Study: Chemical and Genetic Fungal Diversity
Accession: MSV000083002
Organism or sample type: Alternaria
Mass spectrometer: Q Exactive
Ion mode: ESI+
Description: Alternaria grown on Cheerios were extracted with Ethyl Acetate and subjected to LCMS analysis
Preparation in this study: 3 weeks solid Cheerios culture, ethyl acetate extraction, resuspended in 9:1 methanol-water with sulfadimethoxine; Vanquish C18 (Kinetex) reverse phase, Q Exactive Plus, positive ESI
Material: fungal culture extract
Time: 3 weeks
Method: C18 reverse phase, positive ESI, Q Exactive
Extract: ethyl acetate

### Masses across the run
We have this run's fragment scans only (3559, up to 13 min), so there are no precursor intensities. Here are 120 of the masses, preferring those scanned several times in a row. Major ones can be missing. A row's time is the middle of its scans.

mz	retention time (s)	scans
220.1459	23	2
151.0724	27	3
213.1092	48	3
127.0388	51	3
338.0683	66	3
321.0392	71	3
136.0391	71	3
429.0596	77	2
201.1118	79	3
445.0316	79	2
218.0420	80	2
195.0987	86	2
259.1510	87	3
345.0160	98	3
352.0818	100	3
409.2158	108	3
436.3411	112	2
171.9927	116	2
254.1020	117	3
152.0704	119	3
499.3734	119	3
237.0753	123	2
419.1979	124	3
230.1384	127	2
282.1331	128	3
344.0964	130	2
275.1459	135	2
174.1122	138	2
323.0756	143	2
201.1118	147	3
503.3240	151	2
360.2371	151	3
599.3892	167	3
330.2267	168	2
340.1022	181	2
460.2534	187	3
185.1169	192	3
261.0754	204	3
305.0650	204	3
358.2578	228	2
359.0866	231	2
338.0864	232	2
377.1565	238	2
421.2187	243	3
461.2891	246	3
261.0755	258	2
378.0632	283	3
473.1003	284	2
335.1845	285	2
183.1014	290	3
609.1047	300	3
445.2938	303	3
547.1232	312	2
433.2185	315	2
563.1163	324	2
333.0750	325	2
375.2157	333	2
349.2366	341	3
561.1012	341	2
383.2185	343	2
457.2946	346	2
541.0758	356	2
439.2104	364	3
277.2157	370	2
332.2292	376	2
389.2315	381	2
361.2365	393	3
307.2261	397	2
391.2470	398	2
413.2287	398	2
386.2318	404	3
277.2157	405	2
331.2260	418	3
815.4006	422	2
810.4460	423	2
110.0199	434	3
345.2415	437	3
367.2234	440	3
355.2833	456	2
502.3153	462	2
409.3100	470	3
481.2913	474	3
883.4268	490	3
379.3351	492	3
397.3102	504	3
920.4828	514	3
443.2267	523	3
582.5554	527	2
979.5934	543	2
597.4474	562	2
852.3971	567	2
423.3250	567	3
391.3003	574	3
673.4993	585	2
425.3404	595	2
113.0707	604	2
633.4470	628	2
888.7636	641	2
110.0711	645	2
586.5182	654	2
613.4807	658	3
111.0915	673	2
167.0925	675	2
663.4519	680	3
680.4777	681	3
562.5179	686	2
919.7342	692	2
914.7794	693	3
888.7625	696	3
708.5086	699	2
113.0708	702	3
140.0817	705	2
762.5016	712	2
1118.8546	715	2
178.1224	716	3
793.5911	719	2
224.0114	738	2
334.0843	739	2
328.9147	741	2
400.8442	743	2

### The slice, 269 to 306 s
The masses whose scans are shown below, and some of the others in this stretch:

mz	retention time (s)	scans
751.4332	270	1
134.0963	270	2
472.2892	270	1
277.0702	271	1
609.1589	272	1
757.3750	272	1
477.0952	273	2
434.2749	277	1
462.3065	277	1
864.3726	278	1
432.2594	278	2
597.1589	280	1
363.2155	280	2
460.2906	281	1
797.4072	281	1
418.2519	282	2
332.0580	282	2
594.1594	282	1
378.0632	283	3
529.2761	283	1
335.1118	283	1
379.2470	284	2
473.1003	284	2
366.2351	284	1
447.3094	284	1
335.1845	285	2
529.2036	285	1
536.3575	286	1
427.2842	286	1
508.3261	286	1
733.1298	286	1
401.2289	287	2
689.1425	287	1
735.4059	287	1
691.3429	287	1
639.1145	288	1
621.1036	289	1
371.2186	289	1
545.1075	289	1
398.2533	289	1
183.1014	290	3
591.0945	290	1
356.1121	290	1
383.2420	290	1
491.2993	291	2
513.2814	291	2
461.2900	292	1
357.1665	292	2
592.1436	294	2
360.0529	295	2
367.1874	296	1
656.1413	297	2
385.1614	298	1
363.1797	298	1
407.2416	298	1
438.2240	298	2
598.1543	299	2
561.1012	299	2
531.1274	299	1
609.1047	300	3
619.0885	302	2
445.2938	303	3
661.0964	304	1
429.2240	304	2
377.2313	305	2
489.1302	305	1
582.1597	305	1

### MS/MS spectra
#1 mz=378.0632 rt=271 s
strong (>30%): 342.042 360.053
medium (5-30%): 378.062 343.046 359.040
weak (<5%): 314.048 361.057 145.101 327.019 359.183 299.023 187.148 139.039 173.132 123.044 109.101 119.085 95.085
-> Best ion formula, uncertain: C17H16NO7S+. (p = 0.58).
Peak assignments:
378.062: precursor
360.053: C17H14NO6S+ (loss of H2O)
342.042: C17H12NO5S+ (loss of 2 H2O)
314.048: C16H12NO4S+ (loss of CH2O2 + H2O)

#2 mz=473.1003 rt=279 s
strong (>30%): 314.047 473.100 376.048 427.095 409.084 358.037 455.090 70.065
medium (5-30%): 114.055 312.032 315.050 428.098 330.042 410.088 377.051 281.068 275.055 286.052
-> Likely formula C22H20N2O8S ([M+H]+, ion C22H21N2O8S+). (p = 0.81).
Peak assignments:
473.100: precursor
455.090: C22H19N2O7S+ (loss of H2O)
427.095: C21H19N2O6S+ (loss of CH2O2)
409.084: C21H17N2O5S+ (loss of CH2O2 + H2O)
376.048: C17H14NO7S+ (loss of C5H7NO)
358.037: C17H12NO6S+
330.042: C16H12NO5S+
314.047: C16H12NO4S+
312.032: C16H10NO4S+
286.052: C15H12NO3S+
114.055: C5H8NO2+
70.065: C4H8N+

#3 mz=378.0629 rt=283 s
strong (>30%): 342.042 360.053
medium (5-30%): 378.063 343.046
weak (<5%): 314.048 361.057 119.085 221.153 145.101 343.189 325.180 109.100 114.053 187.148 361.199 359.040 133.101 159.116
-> Best ion formula, uncertain: C17H16NO7S+. (p = 0.58).
Peak assignments:
378.063: precursor
360.053: C17H14NO6S+ (loss of H2O)
342.042: C17H12NO5S+ (loss of 2 H2O)
314.048: C16H12NO4S+ (loss of CH2O2 + H2O)

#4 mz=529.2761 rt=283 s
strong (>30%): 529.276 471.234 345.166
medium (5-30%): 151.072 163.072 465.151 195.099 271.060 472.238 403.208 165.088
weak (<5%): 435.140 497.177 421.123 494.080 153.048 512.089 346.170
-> Likely formula C28H42O8 ([M+Na]+, ion C28H42NaO8+). (p = 0.71).
Peak assignments:
529.276: precursor
471.234: C25H36NaO7+ (loss of C3H6O)
403.208: C21H32NaO6+
345.166: C18H26NaO5+
271.060: C15H11O5+
195.099: C9H16NaO3+
165.088: C8H14NaO2+
163.072: C8H12NaO2+
151.072: C7H12NaO2+

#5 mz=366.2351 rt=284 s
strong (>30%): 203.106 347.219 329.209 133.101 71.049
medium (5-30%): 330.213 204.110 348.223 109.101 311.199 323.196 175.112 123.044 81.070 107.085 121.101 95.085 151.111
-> Likely formula C21H32O5 ([M+H]+, ion C21H33O5+). The selected precursor is its M+1 isotope peak. (p = 0.72)

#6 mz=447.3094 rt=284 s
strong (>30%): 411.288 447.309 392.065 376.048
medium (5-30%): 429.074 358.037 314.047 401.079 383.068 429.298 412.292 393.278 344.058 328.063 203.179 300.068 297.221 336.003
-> Composition C27H43O5+; not identified further. A better scan would help confirm this. Much of the strong signal is not assigned to this ion.

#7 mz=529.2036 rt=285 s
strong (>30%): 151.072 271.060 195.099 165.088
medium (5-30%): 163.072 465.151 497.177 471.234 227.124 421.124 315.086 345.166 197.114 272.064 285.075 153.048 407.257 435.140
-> Best ion formula, uncertain: C28H33O10+. A better scan would help confirm this. Much of the strong signal is not assigned to this ion.

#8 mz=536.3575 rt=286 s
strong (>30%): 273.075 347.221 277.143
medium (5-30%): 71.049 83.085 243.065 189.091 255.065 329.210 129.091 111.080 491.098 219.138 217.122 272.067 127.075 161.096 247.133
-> Best ion formula, uncertain: C30H50NO7+. (p = 0.56).
Peak assignments:
347.221: C21H31O4+
329.210: C21H29O3+
277.143: C16H21O4+
273.075: C15H13O5+
272.067: C15H12O5+•
255.065: C15H11O4+
247.133: C15H19O3+
243.065: C14H11O4+
219.138: C14H19O2+
217.122: C14H17O2+
189.091: C12H13O2+
161.096: C11H13O+
129.091: C7H13O2+
127.075: C7H11O2+
111.080: C7H11O+
83.085: C6H11+
71.049: C4H7O+

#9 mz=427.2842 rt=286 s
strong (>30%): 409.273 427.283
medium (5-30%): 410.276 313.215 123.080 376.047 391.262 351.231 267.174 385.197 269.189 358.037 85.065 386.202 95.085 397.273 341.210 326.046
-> Best ion formula, uncertain: C27H39O4+. (p = 0.63).
Peak assignments:
427.283: precursor
409.273: C27H37O3+ (loss of H2O)
397.273: C26H37O3+ (loss of CH2O)
391.262: C27H35O2+ (loss of 2 H2O)
351.231: C24H31O2+ (loss of C3H8O2)
341.210: C22H29O3+ (loss of C5H10O)
313.215: C21H29O2+
269.189: C19H25O+
267.174: C19H23O+
123.080: C8H11O+
95.085: C7H11+
85.065: C5H9O+

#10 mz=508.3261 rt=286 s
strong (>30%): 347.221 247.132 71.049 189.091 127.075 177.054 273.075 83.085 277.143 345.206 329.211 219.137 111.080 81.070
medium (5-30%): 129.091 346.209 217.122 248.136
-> Likely formula C28H42O7 ([M+NH4]+, ion C28H46NO7+). (p = 0.80).
Peak assignments:
347.221: C21H31O4+
345.206: C21H29O4+
329.211: C21H29O3+
277.143: C16H21O4+
273.075: C15H13O5+
247.132: C15H19O3+
219.137: C14H19O2+
217.122: C14H17O2+
189.091: C12H13O2+
177.054: C10H9O3+
129.091: C7H13O2+
127.075: C7H11O2+
111.080: C7H11O+
83.085: C6H11+
81.070: C6H9+
71.049: C4H7O+

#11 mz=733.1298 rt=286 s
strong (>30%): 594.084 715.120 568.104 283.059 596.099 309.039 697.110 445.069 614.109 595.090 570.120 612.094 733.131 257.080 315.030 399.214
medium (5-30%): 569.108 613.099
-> Formula C26H31ClF2N2O18 ([M+H]+), rings plus double bonds: 11. No structure assigned.
Peak assignments:
733.131: precursor
715.120: C26H30ClF2N2O17+ (loss of H2O)
697.110: C26H28ClF2N2O16+ (loss of 2 H2O)
613.099: C23H26ClF2NO14+•
612.094: C22H27ClNO17+
596.099: C22H27ClNO16+
570.120: C21H29ClNO15+
568.104: C21H27ClNO15+
283.059: C16H11O5+
257.080: C15H13O4+

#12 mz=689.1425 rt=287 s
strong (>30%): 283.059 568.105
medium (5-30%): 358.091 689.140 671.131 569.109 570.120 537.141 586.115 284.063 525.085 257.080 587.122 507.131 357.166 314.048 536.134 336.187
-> Best ion formula, uncertain: C34H29N2O12S+. (p = 0.56).
Peak assignments:
689.140: precursor
671.131: C34H27N2O11S+ (loss of H2O)
586.115: C31H24NO9S+
570.120: C31H24NO8S+
568.105: C31H22NO8S+
537.141: C31H23NO8+•
536.134: C31H22NO8+
525.085: C26H21O10S+
358.091: C18H16NO7+
314.048: C16H12NO4S+

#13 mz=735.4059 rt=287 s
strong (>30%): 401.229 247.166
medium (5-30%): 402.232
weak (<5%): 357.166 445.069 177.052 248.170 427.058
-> Likely formula C41H60O10 ([M+Na]+, ion C41H60NaO10+). Another ion of the same compound would help confirm this. (p = 0.72).
Peak assignments:
401.229: C22H34NaO5+
357.166: C19H26NaO5+
247.166: C14H24NaO2+

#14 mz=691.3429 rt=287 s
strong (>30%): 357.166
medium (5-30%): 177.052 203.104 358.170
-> Likely formula C19H26O5 ([2M+Na]+, ion C38H52NaO10+). Another ion of the same compound would help confirm this. (p = 0.88).
Peak assignments:
357.166: C19H26NaO5+
203.104: C11H16NaO2+
177.052: C8H10NaO3+

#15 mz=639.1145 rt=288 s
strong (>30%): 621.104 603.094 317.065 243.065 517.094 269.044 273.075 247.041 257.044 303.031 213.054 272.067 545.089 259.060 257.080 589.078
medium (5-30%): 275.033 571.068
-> Best ion formula, uncertain: C31H27O13S+. Another ion of the same compound would help confirm this. (p = 0.78).
Peak assignments:
621.104: C31H25O12S+ (loss of H2O)
603.094: C31H23O11S+ (loss of 2 H2O)
589.078: C30H21O11S+
571.068: C30H19O10S+
545.089: C29H21O9S+ (loss of C2H6O4)
517.094: C28H21O8S+
317.065: C16H13O7+
273.075: C15H13O5+
272.067: C15H12O5+•
269.044: C15H9O5+
259.060: C14H11O5+
257.080: C15H13O4+
257.044: C14H9O5+
247.041: C13H11O3S+
243.065: C14H11O4+
213.054: C13H9O3+

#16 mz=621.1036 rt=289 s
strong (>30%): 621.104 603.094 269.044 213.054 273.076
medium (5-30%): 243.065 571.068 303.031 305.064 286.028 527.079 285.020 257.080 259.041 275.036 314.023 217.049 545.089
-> Candidate ion formulas, none certain: C23H29N2O14S2+, score 0.68. The first would be C23H28N2O14S2 as [M+H]+. Assuming C23H29N2O14S2+: fragments: 603.094 C23H27N2O13S2+, 571.068 C22H23N2O12S2+, 545.089 C21H25N2O11S2+, 527.079 C21H23N2O10S2+, 305.064 C7H17N2O9S+. Precursor loses H2O to 603.094.

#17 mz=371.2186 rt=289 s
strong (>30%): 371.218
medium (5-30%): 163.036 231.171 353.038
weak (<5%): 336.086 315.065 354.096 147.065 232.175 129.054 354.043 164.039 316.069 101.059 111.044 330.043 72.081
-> Likely formula C21H32O4 ([M+Na]+, ion C21H32NaO4+). A better scan would help confirm this. (p = 0.88).
Peak assignments:
371.218: precursor
231.171: C14H24NaO+
163.036: C7H8NaO3+
147.065: C6H11O4+
129.054: C6H9O3+

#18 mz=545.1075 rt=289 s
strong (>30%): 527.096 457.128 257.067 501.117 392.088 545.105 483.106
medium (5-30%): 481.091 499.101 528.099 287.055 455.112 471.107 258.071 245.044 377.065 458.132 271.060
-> Best ion formula, uncertain: C29H21O11+. (p = 0.60).
Peak assignments:
545.105: precursor
527.096: C29H19O10+ (loss of H2O)
501.117: C28H21O9+ (loss of CO2)
499.101: C28H19O9+ (loss of CH2O2)
483.106: C28H19O8+ (loss of CH2O3)
481.091: C28H17O8+ (loss of CH2O2 + H2O)
471.107: C27H19O8+ (loss of C2H2O3)
457.128: C27H21O7+ (loss of C2O4)
455.112: C27H19O7+ (loss of C2H2O4)
392.088: C22H16O7+•
377.065: C21H13O7+
287.055: C15H11O6+
271.060: C15H11O5+
245.044: C13H9O5+

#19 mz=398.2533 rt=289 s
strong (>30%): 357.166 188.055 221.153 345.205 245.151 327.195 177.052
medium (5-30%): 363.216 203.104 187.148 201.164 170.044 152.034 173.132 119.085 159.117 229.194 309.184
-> Best ion formula, uncertain: C21H36NO6+. (p = 0.56).
Peak assignments:
363.216: C21H31O5+ (loss of H2O + NH3)
345.205: C21H29O4+ (loss of 2 H2O + NH3)
327.195: C21H27O3+
309.184: C21H25O2+
229.194: C17H25+
221.153: C14H21O2+
201.164: C15H21+
188.055: C7H10NO5+
187.148: C14H19+
173.132: C13H17+
170.044: C7H8NO4+
159.117: C12H15+
152.034: C7H6NO3+
119.085: C9H11+

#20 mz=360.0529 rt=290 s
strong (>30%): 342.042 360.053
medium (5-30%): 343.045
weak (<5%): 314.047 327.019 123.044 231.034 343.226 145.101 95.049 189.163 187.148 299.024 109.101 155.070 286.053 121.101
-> Likely formula C17H13NO6S ([M+H]+, ion C17H14NO6S+). (p = 0.76).
Peak assignments:
360.053: precursor
342.042: C17H12NO5S+ (loss of H2O)
314.047: C16H12NO4S+ (loss of CH2O2)

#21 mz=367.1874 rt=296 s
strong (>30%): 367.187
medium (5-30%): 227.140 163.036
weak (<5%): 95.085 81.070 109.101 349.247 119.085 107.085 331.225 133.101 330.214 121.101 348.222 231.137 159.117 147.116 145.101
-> Likely formula C21H28O4 ([M+Na]+, ion C21H28NaO4+). (p = 0.97).
Candidates for C21H28O4 [M+Na]+, with the chance of each:
CC1CC2=C(CC3C(C)(CCC4C(C)(C)C=CC(=O)C43C)O2)C(=O)O1: 0.04
CC1CC(=O)C2=C(O1)OC1(C)CCC3C(C)(C)C=CC(=O)C3(C)C1C2: 0.04
CC(C=O)=CCCC(C)C1=CCC2(C)OC3=C(CC12)C(=O)CCC3O: 0.03
not listed: 0.89
Peak assignments:
367.187: precursor
231.137: C15H19O2+
227.140: C14H20NaO+
163.036: C7H8NaO3+
159.117: C12H15+
147.116: C11H15+
145.101: C11H13+
133.101: C10H13+
121.101: C9H13+
119.085: C9H11+
109.101: C8H13+
107.085: C8H11+
95.085: C7H11+
81.070: C6H9+

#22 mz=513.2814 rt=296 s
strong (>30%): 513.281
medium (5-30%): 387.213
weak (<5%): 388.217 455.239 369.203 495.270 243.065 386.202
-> Elutes with scan 10, and together they fit one molecule, C28H42O7, as [M+NH4]+ there and [M+Na]+ here. So this ion is probably C28H42NaO7+.
Peak assignments:
513.281: precursor
455.239: C25H36NaO6+ (loss of C3H6O)
387.213: C21H32NaO5+

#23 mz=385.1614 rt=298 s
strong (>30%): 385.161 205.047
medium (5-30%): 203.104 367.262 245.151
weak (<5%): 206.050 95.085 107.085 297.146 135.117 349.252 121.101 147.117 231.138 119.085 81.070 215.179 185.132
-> Likely formula C20H26O6 ([M+Na]+, ion C20H26NaO6+). (p = 0.96).
Peak assignments:
385.161: precursor
297.146: C17H22NaO3+ (loss of C3H4O3)
245.151: C14H22NaO2+
205.047: C9H10NaO4+
203.104: C11H16NaO2+
135.117: C10H15+
107.085: C8H11+
95.085: C7H11+

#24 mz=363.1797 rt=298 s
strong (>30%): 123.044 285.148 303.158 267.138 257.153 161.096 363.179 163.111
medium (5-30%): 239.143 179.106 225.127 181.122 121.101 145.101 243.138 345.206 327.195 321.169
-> Elutes with scan 23, and the two masses fit one molecule, C20H26O6, as [M+Na]+ there and [M+H]+ here. The ion is then C20H27O6+.
Peak assignments:
363.179: precursor
321.169: C18H25O5+ (loss of C2H2O)
303.158: C18H23O4+ (loss of C2H4O2)
285.148: C18H21O3+ (loss of C2H6O3)
267.138: C18H19O2+
257.153: C17H21O2+
243.138: C16H19O2+
239.143: C17H19O+
225.127: C16H17O+
181.122: C11H17O2+
179.106: C11H15O2+
163.111: C11H15O+
161.096: C11H13O+
145.101: C11H13+
123.044: C7H7O2+
121.101: C9H13+

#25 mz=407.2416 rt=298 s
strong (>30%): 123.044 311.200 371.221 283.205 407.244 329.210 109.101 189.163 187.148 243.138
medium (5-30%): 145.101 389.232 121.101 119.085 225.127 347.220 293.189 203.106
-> Likely formula C23H34O6 ([M+H]+, ion C23H35O6+). (p = 0.96).
Peak assignments:
407.244: precursor
389.232: C23H33O5+ (loss of H2O)
371.221: C23H31O4+ (loss of 2 H2O)
347.220: C21H31O4+ (loss of C2H4O2)
329.210: C21H29O3+ (loss of C2H6O3)
311.200: C21H27O2+
293.189: C21H25O+
283.205: C20H27O+
243.138: C16H19O2+
203.106: C13H15O2+
189.163: C14H21+
187.148: C14H19+
145.101: C11H13+
123.044: C7H7O2+
121.101: C9H13+
119.085: C9H11+
109.101: C8H13+

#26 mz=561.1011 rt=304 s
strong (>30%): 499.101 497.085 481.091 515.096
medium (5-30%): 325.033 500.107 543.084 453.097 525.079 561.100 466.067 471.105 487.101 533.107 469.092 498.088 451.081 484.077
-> Likely formula C29H20O12 ([M+H]+, ion C29H21O12+). (p = 0.94).
Candidates for C29H20O12 [M+H]+, with the chance of each:
Verrulactone E, COc1cc(O)c2c(c1)C1=CC(=O)C3(O)c4c(OC)cc(O)c5c(=O)oc6cc(O)c(O)c(c6c45)C3C1(C)OC2=O: 0.08
Alternarlactone B, COc1cc(O)c2c(c1)C1=CC(=O)C3(O)Oc4c(O)cc5oc(=O)c6c(O)cc(OC)cc6c5c4C3C1(C)OC2=O: 0.03
not listed: 0.89
Peak assignments:
561.100: precursor
533.107: C28H21O11+ (loss of CO)
525.079: C29H17O10+ (loss of 2 H2O)
515.096: C28H19O10+ (loss of CH2O2)
499.101: C28H19O9+ (loss of CH2O3)
497.085: C28H17O9+ (loss of CH2O2 + H2O)
487.101: C27H19O9+ (loss of C2H2O3)
481.091: C28H17O8+ (loss of CH4O4)
471.105: C27H19O8+ (loss of C2H2O4)
469.092: C27H17O8+ (loss of C2H4O4)
466.067: C27H14O8+•
453.097: C27H17O7+
451.081: C27H15O7+
325.033: C17H9O7+

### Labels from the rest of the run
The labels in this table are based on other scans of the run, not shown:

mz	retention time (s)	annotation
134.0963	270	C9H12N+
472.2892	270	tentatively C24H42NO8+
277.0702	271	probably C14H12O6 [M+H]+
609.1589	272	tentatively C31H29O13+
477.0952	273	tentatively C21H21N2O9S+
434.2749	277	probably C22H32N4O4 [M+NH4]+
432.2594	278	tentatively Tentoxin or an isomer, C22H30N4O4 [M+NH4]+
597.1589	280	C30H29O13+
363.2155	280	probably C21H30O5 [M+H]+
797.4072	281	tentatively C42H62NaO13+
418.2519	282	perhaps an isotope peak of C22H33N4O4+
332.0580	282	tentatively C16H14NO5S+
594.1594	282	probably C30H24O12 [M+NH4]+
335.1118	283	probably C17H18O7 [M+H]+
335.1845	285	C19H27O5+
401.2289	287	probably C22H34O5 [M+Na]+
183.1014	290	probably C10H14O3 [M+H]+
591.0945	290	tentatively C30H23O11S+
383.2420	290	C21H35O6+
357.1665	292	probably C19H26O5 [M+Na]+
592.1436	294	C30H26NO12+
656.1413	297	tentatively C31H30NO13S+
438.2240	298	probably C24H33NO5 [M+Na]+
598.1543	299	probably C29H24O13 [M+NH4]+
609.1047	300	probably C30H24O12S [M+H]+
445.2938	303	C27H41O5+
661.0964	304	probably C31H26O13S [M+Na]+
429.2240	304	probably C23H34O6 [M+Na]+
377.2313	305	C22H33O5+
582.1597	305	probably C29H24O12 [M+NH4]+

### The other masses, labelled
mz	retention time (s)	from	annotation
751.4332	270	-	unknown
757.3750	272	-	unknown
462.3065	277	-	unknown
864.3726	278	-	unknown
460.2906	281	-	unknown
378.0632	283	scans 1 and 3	tentatively C17H16NO7S+
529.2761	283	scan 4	probably C28H42O8 [M+Na]+
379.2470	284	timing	probably [M+H]+ of the molecule that gives 401.2289 (C22H34O5)
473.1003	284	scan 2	probably C22H20N2O8S [M+H]+
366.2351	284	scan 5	perhaps an isotope peak of C21H33O5+
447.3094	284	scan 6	probably C27H43O5+ (the spectrum may be mixed)
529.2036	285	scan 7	tentatively C28H33O10+ (the spectrum may be mixed)
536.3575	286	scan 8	tentatively C30H50NO7+
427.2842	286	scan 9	tentatively C27H39O4+
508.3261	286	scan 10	probably C28H42O7 [M+NH4]+
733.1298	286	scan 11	probably C26H31ClF2N2O18 [M+H]+
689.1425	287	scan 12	tentatively C34H29N2O12S+
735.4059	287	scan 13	probably C41H60O10 [M+Na]+
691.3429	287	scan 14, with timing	probably [2M+Na]+ of the molecule that gives 357.1665 (C19H26O5)
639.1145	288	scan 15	tentatively C31H27O13S+
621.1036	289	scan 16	unknown
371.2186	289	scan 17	probably C21H32O4 [M+Na]+
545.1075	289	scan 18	tentatively C29H21O11+
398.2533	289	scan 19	tentatively C21H36NO6+
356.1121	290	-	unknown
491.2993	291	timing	probably [M+H]+ of the molecule that gives 508.3261 (C28H42O7)
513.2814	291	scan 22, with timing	probably [M+Na]+ of the molecule that gives 508.3261 (C28H42O7)
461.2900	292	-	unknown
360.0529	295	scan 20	probably C17H13NO6S [M+H]+
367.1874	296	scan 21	probably C21H28O4 [M+Na]+
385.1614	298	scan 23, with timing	probably [M+Na]+ of the molecule that gives 363.1797 (C20H26O6)
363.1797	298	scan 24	probably C20H26O6 [M+H]+
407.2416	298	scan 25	probably C23H34O6 [M+H]+
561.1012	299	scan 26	probably C29H20O12 [M+H]+
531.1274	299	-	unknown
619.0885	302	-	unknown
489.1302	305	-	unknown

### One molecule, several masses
- At 286 s, 3 masses probably come from one molecule, C28H42O7: 508.3261 [M+NH4]+, 491.2993 [M+H]+ and 513.2814 [M+Na]+.
- At 287 s, 2 masses probably come from one molecule, C22H34O5: 401.2289 [M+Na]+ and 379.2470 [M+H]+.
- At 292 s, 2 masses probably come from one molecule, C19H26O5: 357.1665 [M+Na]+ and 691.3429 [2M+Na]+.
- At 298 s, 2 masses probably come from one molecule, C20H26O6: 363.1797 [M+H]+ and 385.1614 [M+Na]+.